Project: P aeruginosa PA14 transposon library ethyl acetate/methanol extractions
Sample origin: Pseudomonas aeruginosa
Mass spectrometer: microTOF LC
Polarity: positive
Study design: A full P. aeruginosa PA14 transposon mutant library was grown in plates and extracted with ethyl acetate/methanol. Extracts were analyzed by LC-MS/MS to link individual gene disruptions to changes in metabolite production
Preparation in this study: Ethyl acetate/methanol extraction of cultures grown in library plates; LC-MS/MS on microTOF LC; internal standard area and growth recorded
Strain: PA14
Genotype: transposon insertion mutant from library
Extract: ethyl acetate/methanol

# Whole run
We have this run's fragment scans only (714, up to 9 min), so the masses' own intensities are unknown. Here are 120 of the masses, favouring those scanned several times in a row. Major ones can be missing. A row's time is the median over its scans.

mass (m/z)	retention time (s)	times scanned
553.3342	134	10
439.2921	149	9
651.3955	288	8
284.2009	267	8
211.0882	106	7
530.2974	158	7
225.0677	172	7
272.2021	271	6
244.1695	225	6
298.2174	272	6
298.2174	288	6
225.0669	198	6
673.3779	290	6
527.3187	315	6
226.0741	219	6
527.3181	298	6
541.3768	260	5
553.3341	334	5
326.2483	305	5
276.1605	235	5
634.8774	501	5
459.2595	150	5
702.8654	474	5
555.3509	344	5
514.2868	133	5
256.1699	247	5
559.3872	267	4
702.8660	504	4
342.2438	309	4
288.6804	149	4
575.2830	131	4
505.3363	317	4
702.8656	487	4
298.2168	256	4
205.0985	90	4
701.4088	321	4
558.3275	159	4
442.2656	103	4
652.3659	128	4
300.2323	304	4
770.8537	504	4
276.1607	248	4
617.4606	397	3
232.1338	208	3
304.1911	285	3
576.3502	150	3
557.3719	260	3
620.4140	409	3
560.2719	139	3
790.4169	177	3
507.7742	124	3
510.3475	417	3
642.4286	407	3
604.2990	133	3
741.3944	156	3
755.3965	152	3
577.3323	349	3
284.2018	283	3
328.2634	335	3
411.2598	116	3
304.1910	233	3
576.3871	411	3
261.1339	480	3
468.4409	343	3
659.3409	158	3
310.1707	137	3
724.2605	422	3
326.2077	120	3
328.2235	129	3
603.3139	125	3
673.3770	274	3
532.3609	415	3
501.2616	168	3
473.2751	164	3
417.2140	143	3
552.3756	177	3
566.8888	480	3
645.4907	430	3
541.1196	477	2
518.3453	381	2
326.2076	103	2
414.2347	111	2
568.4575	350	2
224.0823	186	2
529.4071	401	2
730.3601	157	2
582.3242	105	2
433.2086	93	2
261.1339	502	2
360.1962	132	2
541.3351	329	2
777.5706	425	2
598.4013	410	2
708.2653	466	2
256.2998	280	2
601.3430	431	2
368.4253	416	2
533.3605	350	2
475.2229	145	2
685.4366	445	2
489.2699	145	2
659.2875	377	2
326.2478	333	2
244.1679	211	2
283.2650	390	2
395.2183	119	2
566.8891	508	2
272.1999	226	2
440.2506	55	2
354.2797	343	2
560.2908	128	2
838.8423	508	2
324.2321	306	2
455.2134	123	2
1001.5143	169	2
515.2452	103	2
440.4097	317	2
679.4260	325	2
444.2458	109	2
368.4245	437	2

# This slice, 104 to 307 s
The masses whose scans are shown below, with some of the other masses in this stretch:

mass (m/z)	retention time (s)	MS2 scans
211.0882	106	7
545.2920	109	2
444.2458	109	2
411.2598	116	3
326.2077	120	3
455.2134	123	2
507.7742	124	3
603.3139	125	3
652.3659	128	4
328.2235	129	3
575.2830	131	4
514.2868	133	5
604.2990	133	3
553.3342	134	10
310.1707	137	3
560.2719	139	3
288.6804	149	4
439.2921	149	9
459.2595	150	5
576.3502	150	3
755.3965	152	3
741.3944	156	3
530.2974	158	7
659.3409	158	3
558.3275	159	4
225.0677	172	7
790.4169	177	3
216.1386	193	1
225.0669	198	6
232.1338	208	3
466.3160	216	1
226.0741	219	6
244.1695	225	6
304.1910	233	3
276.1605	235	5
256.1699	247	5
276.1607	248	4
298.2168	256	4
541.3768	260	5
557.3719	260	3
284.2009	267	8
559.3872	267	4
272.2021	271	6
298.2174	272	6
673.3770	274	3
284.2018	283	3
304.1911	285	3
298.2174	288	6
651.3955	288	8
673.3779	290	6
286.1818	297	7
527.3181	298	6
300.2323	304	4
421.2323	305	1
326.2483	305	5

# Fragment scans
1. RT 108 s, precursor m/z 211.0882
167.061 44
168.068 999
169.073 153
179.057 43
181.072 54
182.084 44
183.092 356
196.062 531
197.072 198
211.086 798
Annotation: [M+H]+ of C13H10N2O, probably Pyocyanin, C[n+]1c2ccccc2nc2c([O-])cccc21. Confidence 0.90. Likely class: Diazanaphthalenes.
Chance of each structure for C13H10N2O [M+H]+: Pyocyanin, C[n+]1c2ccccc2nc2c([O-])cccc21: 0.90; none of these: 0.10
Peaks: 211.086: C13H11N2O+ (precursor); 197.072: C12H9N2O+ (loss of CH2); 183.092: C12H11N2+ (loss of CO); 167.061: C11H7N2+ (loss of C2H4O)

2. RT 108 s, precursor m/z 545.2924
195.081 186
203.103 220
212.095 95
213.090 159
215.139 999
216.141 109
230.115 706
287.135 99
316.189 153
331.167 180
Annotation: Tentative composition C23H41N6O9+. Confidence 0.58.
Chance of each structure for C23H40N6O9 [M+H]+: CCC(C)C(N)C(=O)NC(C(=O)NC(C(=O)NC(CC(N)=O)C(=O)N1CCCC1C(=O)O)C(C)O)C(C)O: 0.22; CC(C)CC(NC(=O)C(NC(=O)C1CCCN1C(=O)C(N)C(C)O)C(C)O)C(=O)NC(CC(N)=O)C(=O)O: 0.03; none of these: 0.75
Peaks: 215.139: C10H19N2O3+; 195.081: C14H11O+

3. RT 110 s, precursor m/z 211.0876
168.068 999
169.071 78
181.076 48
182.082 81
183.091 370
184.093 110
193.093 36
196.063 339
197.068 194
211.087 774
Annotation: [M+H]+ of C13H10N2O, probably Pyocyanin, C[n+]1c2ccccc2nc2c([O-])cccc21. Confidence 0.89. Likely class: Diazanaphthalenes.
Chance of each structure for C13H10N2O [M+H]+: Pyocyanin, C[n+]1c2ccccc2nc2c([O-])cccc21: 0.89; none of these: 0.11
Peaks: 211.087: C13H11N2O+ (precursor); 183.091: C12H11N2+ (loss of CO); 181.076: C12H9N2+ (loss of CH2O)

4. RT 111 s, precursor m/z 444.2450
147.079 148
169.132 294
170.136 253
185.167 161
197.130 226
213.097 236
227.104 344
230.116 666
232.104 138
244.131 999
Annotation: Ion C19H34N5O7+, likely [M+H]+ of C19H33N5O7; structure open. A better scan would help confirm this. Confidence 0.81.
Peaks: 232.104: C7H14N5O4+; 185.167: C10H21N2O+; 147.079: C10H11O+

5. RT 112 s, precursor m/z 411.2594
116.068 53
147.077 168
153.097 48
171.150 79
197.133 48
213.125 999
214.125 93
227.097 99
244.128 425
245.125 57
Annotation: Likely CC(C)C(N)C(=O)NC(C(=O)N1CCCC1C(=O)N1CCCC1C(=O)O)C(C)C or a close isomer (C20H34N4O5, [M+H]+). Confidence 0.71. Likely class: Polypeptides.
Peaks: 245.125: C9H17N4O4+; 244.128: C10H18N3O4+; 214.125: C14H16NO+; 197.133: C15H17+; 171.150: C9H19N2O+; 147.077: C5H11N2O3+

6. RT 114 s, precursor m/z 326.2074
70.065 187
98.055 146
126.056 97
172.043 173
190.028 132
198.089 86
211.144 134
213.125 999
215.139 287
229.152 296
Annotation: Ion C16H28N3O4+, likely [M+H]+ of C16H27N3O4; structure open. Confidence 0.81.
Chance of each structure for C16H27N3O4 [M+H]+: Ile-Pro-Pro, CCC(C)C(N)C(=O)N1CCCC1C(=O)N1CCCC1C(=O)O: 0.32; Leu-Pro-Pro, CC(C)CC(N)C(=O)N1CCCC1C(=O)N1CCCC1C(=O)O: 0.29; none of these: 0.39
Peaks: 229.152: C11H21N2O3+ (loss of C5H7NO); 215.139: C10H19N2O3+; 213.125: C10H17N2O3+; 211.144: C11H19N2O2+; 126.056: C6H8NO2+; 70.065: C4H8N+

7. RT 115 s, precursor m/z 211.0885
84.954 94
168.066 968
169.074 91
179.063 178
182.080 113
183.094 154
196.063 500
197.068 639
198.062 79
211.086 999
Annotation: Tentative composition C13H11N2O+. A better scan would help confirm this. Some main peaks are unassigned, so the spectrum may be mixed.

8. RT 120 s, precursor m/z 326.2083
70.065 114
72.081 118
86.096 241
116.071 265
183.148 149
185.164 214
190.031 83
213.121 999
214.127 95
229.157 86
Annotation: Tentatively Ile-Pro-Pro, CCC(C)C(N)C(=O)N1CCCC1C(=O)N1CCCC1C(=O)O or a related isomer (C16H27N3O4, [M+H]+). Confidence 0.51. Likely class: Polypeptides.
Chance of each structure for C16H27N3O4 [M+H]+: Ile-Pro-Pro, CCC(C)C(N)C(=O)N1CCCC1C(=O)N1CCCC1C(=O)O: 0.32; Leu-Pro-Pro, CC(C)CC(N)C(=O)N1CCCC1C(=O)N1CCCC1C(=O)O: 0.26; none of these: 0.42
Peaks: 213.121: C10H17N2O3+; 185.164: C10H21N2O+; 183.148: C10H19N2O+; 116.071: C5H10NO2+; 86.096: C5H12N+; 72.081: C4H10N+; 70.065: C4H8N+

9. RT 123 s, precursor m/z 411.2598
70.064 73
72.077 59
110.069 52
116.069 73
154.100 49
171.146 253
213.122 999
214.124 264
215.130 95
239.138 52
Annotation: Tentatively CC(C)C(N)C(=O)NC(C(=O)N1CCCC1C(=O)N1CCCC1C(=O)O)C(C)C or a related isomer (C20H34N4O5, [M+H]+). Confidence 0.55. Likely class: Polypeptides. A better scan would help confirm this.
Peaks: 239.138: C12H19N2O3+; 213.122: C10H17N2O3+; 70.064: C4H8N+

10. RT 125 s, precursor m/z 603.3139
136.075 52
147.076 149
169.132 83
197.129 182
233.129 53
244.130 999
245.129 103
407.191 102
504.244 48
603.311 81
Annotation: Likely CC(C)C(N)C(=O)N1CCCC1C(=O)NC(Cc1ccc(O)cc1)C(=O)N1CCCC1C(=O)NC(CCC(N)=O)C(=O)O or a close isomer (C29H42N6O8, [M+H]+). Confidence 0.78. Likely class: Polypeptides.
Peaks: 603.311: C29H43N6O8+ (precursor); 504.244: C24H34N5O7+ (loss of C5H9NO); 245.129: C14H17N2O2+; 244.130: C10H18N3O4+; 233.129: C13H17N2O2+; 197.129: C10H17N2O2+; 147.076: C5H11N2O3+; 136.075: C8H10NO+

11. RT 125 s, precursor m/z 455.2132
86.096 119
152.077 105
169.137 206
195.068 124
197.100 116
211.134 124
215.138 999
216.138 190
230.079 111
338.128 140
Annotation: Ion C20H31N4O8+, likely [M+H]+ of C20H30N4O8; structure open. A better scan would help confirm this. Confidence 0.87.
Chance of each structure for C20H30N4O8 [M+H]+: CC(C)C(NC(=O)C1CCCN1C(=O)C(CCC(=O)O)NC(=O)C1CCC(=O)N1)C(=O)O (in silico): 0.18; none of these: 0.82
Peaks: 216.138: C14H18NO+; 215.138: C10H19N2O3+; 211.134: C12H19O3+; 195.068: C11H7N4+; 86.096: C5H12N+

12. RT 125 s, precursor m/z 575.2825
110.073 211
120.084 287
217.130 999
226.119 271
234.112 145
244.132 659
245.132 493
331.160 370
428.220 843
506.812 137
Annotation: Tentatively NC(=O)CCC(NC(=O)C1CCCN1C(=O)C1CCCN1C(=O)C(N)Cc1ccccc1)C(=O)NC(CO)C(=O)O or a related isomer (C27H38N6O8, [M+H]+). A better scan would help confirm this. Confidence 0.61.
Peaks: 428.220: C23H30N3O5+; 245.132: C19H17+; 234.112: C13H16NO3+; 226.119: C10H16N3O3+; 217.130: C8H17N4O3+

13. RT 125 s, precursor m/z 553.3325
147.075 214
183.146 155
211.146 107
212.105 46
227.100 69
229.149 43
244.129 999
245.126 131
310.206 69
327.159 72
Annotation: Ion C26H45N6O7+, likely [M+H]+ of C26H44N6O7; structure open. A better scan would help confirm this. Confidence 0.85.
Chance of each structure for C26H44N6O7 [M+H]+: CC(C)CC(N)C(=O)N1CCCC1C(=O)NC(C(=O)N1CCCC1C(=O)NC(CCC(N)=O)C(=O)O)C(C)C: 0.39; CCC(C)C(N)C(=O)N1CCCC1C(=O)NC(C(=O)N1CCCC1C(=O)NC(CCC(N)=O)C(=O)O)C(C)C (in silico): 0.05; none of these: 0.56
Peaks: 327.159: C9H23N6O7+; 310.206: C11H28N5O5+; 244.129: C10H18N3O4+

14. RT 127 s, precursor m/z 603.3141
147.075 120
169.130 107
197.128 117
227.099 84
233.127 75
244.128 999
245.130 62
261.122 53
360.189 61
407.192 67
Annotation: Likely CC(C)C(N)C(=O)N1CCCC1C(=O)NC(Cc1ccc(O)cc1)C(=O)N1CCCC1C(=O)NC(CCC(N)=O)C(=O)O or a close isomer (C29H42N6O8, [M+H]+). Confidence 0.77. Likely class: Polypeptides.
Peaks: 244.128: C10H18N3O4+; 227.099: C5H15N4O6+; 197.128: C10H17N2O2+

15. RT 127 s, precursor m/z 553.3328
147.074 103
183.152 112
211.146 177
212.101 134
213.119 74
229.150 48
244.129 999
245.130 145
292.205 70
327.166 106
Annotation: Tentatively CC(C)CC(N)C(=O)N1CCCC1C(=O)NC(C(=O)N1CCCC1C(=O)NC(CCC(N)=O)C(=O)O)C(C)C or a related isomer (C26H44N6O7, [M+H]+). Confidence 0.50.
Peaks: 327.166: C14H23N4O5+; 244.129: C10H18N3O4+; 213.119: C5H17N4O5+

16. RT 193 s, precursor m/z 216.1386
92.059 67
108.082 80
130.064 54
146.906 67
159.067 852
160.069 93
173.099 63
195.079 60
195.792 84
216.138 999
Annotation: Ion C14H18NO+, likely [M+H]+ of C14H17NO; structure open. Confidence 0.95. Likely class: Quinolines and derivatives.
Chance of each structure for C14H17NO [M+H]+: Pseudane V, CCCCCc1cc(=O)c2ccccc2[nH]1: 0.04; 5-pentylquinolin-8-ol, CCCCCc1ccc(O)c2ncccc12: 0.03; 2-isopentylquinoline-4-one, CC(C)CCc1cc(=O)c2ccccc2[nH]1: 0.03; none of these: 0.90
Peaks: 216.138: C14H18NO+ (precursor); 130.064: C9H8N+ (loss of C5H10O); 108.082: C7H10N+

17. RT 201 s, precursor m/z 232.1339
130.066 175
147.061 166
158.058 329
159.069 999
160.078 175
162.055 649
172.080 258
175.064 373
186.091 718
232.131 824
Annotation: Ion C14H18NO2+, likely [M+H]+ of C14H17NO2; structure open. Confidence 0.93. Likely class: Quinolines and derivatives.
Chance of each structure for C14H17NO2 [M+H]+: 1-hydroxy-2-pentylquinolin-4-one, CCCCCc1cc(=O)c2ccccc2n1O: 0.50; none of these: 0.50
Peaks: 232.131: C14H18NO2+ (precursor); 186.091: C12H12NO+ (loss of C2H6O); 162.055: C9H8NO2+ (loss of C5H10); 130.066: C9H8N+

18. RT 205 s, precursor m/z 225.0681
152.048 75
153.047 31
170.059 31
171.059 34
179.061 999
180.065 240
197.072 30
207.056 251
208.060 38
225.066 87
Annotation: C13H8N2O2, seen as [M+H]+; assigned to phenazine-1-carboxylic acid, O=C(O)c1cccc2nc3ccccc3nc12. Confidence 0.96. Likely class: Diazanaphthalenes.
Chance of each structure for C13H8N2O2 [M+H]+: phenazine-1-carboxylic acid, O=C(O)c1cccc2nc3ccccc3nc12: 0.96; none of these: 0.04
Peaks: 225.066: C13H9N2O2+ (precursor); 207.056: C13H7N2O+ (loss of H2O); 179.061: C12H7N2+ (loss of CH2O2); 152.048: C11H6N+ (loss of C2H3NO2)

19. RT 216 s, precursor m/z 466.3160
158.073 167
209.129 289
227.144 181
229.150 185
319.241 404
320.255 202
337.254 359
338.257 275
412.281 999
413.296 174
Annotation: Ion formula C26H44NO6+; adduct and structure open. Confidence 0.98. Likely class: Steroids and steroid derivatives.
Peaks: 338.257: C16H36NO6+; 337.254: C24H33O+; 319.241: C24H31+; 227.144: C16H19O+

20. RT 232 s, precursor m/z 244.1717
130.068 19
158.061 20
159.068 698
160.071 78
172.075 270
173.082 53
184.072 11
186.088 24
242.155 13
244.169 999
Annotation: C16H21NO, seen as [M+H]+; assigned to HHQ, CCCCCCCc1cc(=O)c2ccccc2[nH]1. Confidence 1.00. Likely class: Quinolines and derivatives.
Chance of each structure for C16H21NO [M+H]+: HHQ, CCCCCCCc1cc(=O)c2ccccc2[nH]1: 1.00; none of these: 0.00
Peaks: 244.169: C16H22NO+ (precursor); 172.075: C11H10NO+ (loss of C5H12)

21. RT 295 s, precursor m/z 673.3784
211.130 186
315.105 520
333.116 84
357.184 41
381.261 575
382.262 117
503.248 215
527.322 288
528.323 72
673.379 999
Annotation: Tentatively Rha-Rha-C10-C10, CCCCCCCC(CC(=O)O)OC(=O)CC(CCCCCCC)OC1OC(C)C(O)C(O)C1OC1OC(C)C(O)C(O)C1O or a related isomer (C32H58O13, [M+Na]+). Confidence 0.66. Likely class: Fatty Acyls.

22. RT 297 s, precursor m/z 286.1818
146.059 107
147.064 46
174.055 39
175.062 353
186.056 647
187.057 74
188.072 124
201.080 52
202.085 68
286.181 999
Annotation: Ion C18H24NO2+, likely [M+H]+ of C18H23NO2; structure open. Confidence 0.95. Likely class: Quinolines and derivatives.
Peaks: 286.181: C18H24NO2+ (precursor); 202.085: C12H12NO2+ (loss of C6H12); 188.072: C11H10NO2+ (loss of C7H14); 186.056: C11H8NO2+; 174.055: C10H8NO2+; 146.059: C9H8NO+

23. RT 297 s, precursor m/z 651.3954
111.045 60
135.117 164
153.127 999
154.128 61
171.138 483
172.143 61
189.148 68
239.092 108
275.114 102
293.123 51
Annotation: Elutes with scan 21, and together they fit one molecule, C32H58O13, as [M+Na]+ there and [M+H]+ here. So this ion is probably C32H59O13+.
Peaks: 293.123: C12H21O8+; 275.114: C12H19O7+; 239.092: C12H15O5+; 189.148: C10H21O3+; 171.138: C10H19O2+; 153.127: C10H17O+; 135.117: C10H15+; 111.045: C6H7O2+

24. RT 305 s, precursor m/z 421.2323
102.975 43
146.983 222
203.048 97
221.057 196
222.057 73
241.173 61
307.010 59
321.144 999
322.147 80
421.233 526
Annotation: Ion C18H39NaO7P+, likely [M+Na]+ of C18H39O7P; structure open. Confidence 0.96. Likely class: Organic phosphoric acids and derivatives.
Chance of each structure for C18H39O7P [M+Na]+: Tri(butoxyethyl)phosphate, CCCCOCCOP(=O)(OCCOCCCC)OCCOCCCC: 0.17; none of these: 0.83
Peaks: 421.233: C18H39NaO7P+ (precursor); 321.144: C12H27NaO6P+

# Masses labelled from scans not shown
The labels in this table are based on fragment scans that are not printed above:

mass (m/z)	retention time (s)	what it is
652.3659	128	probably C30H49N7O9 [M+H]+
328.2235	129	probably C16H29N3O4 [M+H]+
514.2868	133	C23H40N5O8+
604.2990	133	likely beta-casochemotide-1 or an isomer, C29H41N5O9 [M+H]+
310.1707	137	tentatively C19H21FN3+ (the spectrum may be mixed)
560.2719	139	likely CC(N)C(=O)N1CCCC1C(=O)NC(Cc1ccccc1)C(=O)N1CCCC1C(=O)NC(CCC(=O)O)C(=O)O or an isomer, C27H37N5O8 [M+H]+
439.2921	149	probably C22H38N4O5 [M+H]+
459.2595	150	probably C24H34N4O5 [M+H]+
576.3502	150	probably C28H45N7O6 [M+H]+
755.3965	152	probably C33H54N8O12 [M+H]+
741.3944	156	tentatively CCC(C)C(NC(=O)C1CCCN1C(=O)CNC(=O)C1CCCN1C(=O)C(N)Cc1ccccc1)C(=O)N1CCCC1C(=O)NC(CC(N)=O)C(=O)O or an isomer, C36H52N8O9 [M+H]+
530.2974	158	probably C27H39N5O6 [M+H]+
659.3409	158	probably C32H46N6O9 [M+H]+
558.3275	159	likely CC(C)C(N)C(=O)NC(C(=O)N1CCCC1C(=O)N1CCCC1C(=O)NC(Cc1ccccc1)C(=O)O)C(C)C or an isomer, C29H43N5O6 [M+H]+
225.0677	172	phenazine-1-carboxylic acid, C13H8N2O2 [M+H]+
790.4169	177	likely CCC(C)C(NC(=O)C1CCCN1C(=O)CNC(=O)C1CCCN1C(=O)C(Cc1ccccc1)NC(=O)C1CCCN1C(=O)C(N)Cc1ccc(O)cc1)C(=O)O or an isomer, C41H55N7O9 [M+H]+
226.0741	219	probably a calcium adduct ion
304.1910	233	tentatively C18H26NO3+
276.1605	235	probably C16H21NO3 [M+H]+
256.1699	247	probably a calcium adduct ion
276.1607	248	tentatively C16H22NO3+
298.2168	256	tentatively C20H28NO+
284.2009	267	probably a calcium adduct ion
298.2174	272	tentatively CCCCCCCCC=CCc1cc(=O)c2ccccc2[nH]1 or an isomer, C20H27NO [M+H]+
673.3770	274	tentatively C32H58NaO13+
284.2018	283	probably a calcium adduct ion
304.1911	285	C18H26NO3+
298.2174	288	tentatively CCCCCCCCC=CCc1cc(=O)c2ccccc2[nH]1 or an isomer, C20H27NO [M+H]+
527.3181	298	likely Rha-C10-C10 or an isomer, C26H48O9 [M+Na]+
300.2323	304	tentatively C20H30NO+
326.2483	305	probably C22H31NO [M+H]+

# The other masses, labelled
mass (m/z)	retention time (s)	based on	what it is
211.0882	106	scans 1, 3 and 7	likely Pyocyanin, C13H10N2O [M+H]+
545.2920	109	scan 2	tentatively C23H41N6O9+
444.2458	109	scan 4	probably C19H33N5O7 [M+H]+
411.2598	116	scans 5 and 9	likely CC(C)C(N)C(=O)NC(C(=O)N1CCCC1C(=O)N1CCCC1C(=O)O)C(C)C or an isomer, C20H34N4O5 [M+H]+
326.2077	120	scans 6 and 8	tentatively Ile-Pro-Pro or an isomer, C16H27N3O4 [M+H]+
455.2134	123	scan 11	probably C20H30N4O8 [M+H]+
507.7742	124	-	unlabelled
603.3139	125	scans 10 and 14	likely CC(C)C(N)C(=O)N1CCCC1C(=O)NC(Cc1ccc(O)cc1)C(=O)N1CCCC1C(=O)NC(CCC(N)=O)C(=O)O or an isomer, C29H42N6O8 [M+H]+
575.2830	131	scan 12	tentatively NC(=O)CCC(NC(=O)C1CCCN1C(=O)C1CCCN1C(=O)C(N)Cc1ccccc1)C(=O)NC(CO)C(=O)O or an isomer, C27H38N6O8 [M+H]+
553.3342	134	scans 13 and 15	tentatively CC(C)CC(N)C(=O)N1CCCC1C(=O)NC(C(=O)N1CCCC1C(=O)NC(CCC(N)=O)C(=O)O)C(C)C or an isomer, C26H44N6O7 [M+H]+
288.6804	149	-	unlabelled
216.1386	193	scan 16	probably C14H17NO [M+H]+
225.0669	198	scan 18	phenazine-1-carboxylic acid, C13H8N2O2 [M+H]+
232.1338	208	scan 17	probably C14H17NO2 [M+H]+
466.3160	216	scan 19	C26H44NO6+
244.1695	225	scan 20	HHQ, C16H21NO [M+H]+
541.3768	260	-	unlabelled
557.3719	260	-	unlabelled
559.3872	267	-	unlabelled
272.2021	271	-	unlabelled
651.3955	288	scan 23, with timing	probably [M+H]+ of the molecule that gives 673.3779 (tentatively Rha-Rha-C10-C10 or an isomer)
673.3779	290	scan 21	tentatively Rha-Rha-C10-C10 or an isomer, C32H58O13 [M+Na]+
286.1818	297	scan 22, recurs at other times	probably C18H23NO2 [M+H]+ (perhaps background, or a peak's tail)
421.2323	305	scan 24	probably C18H39O7P [M+Na]+

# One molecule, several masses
- At 290 s, 2 masses probably come from one molecule, tentatively Rha-Rha-C10-C10 or an isomer (C32H58O13): 673.3779 [M+Na]+ and 651.3955 [M+H]+.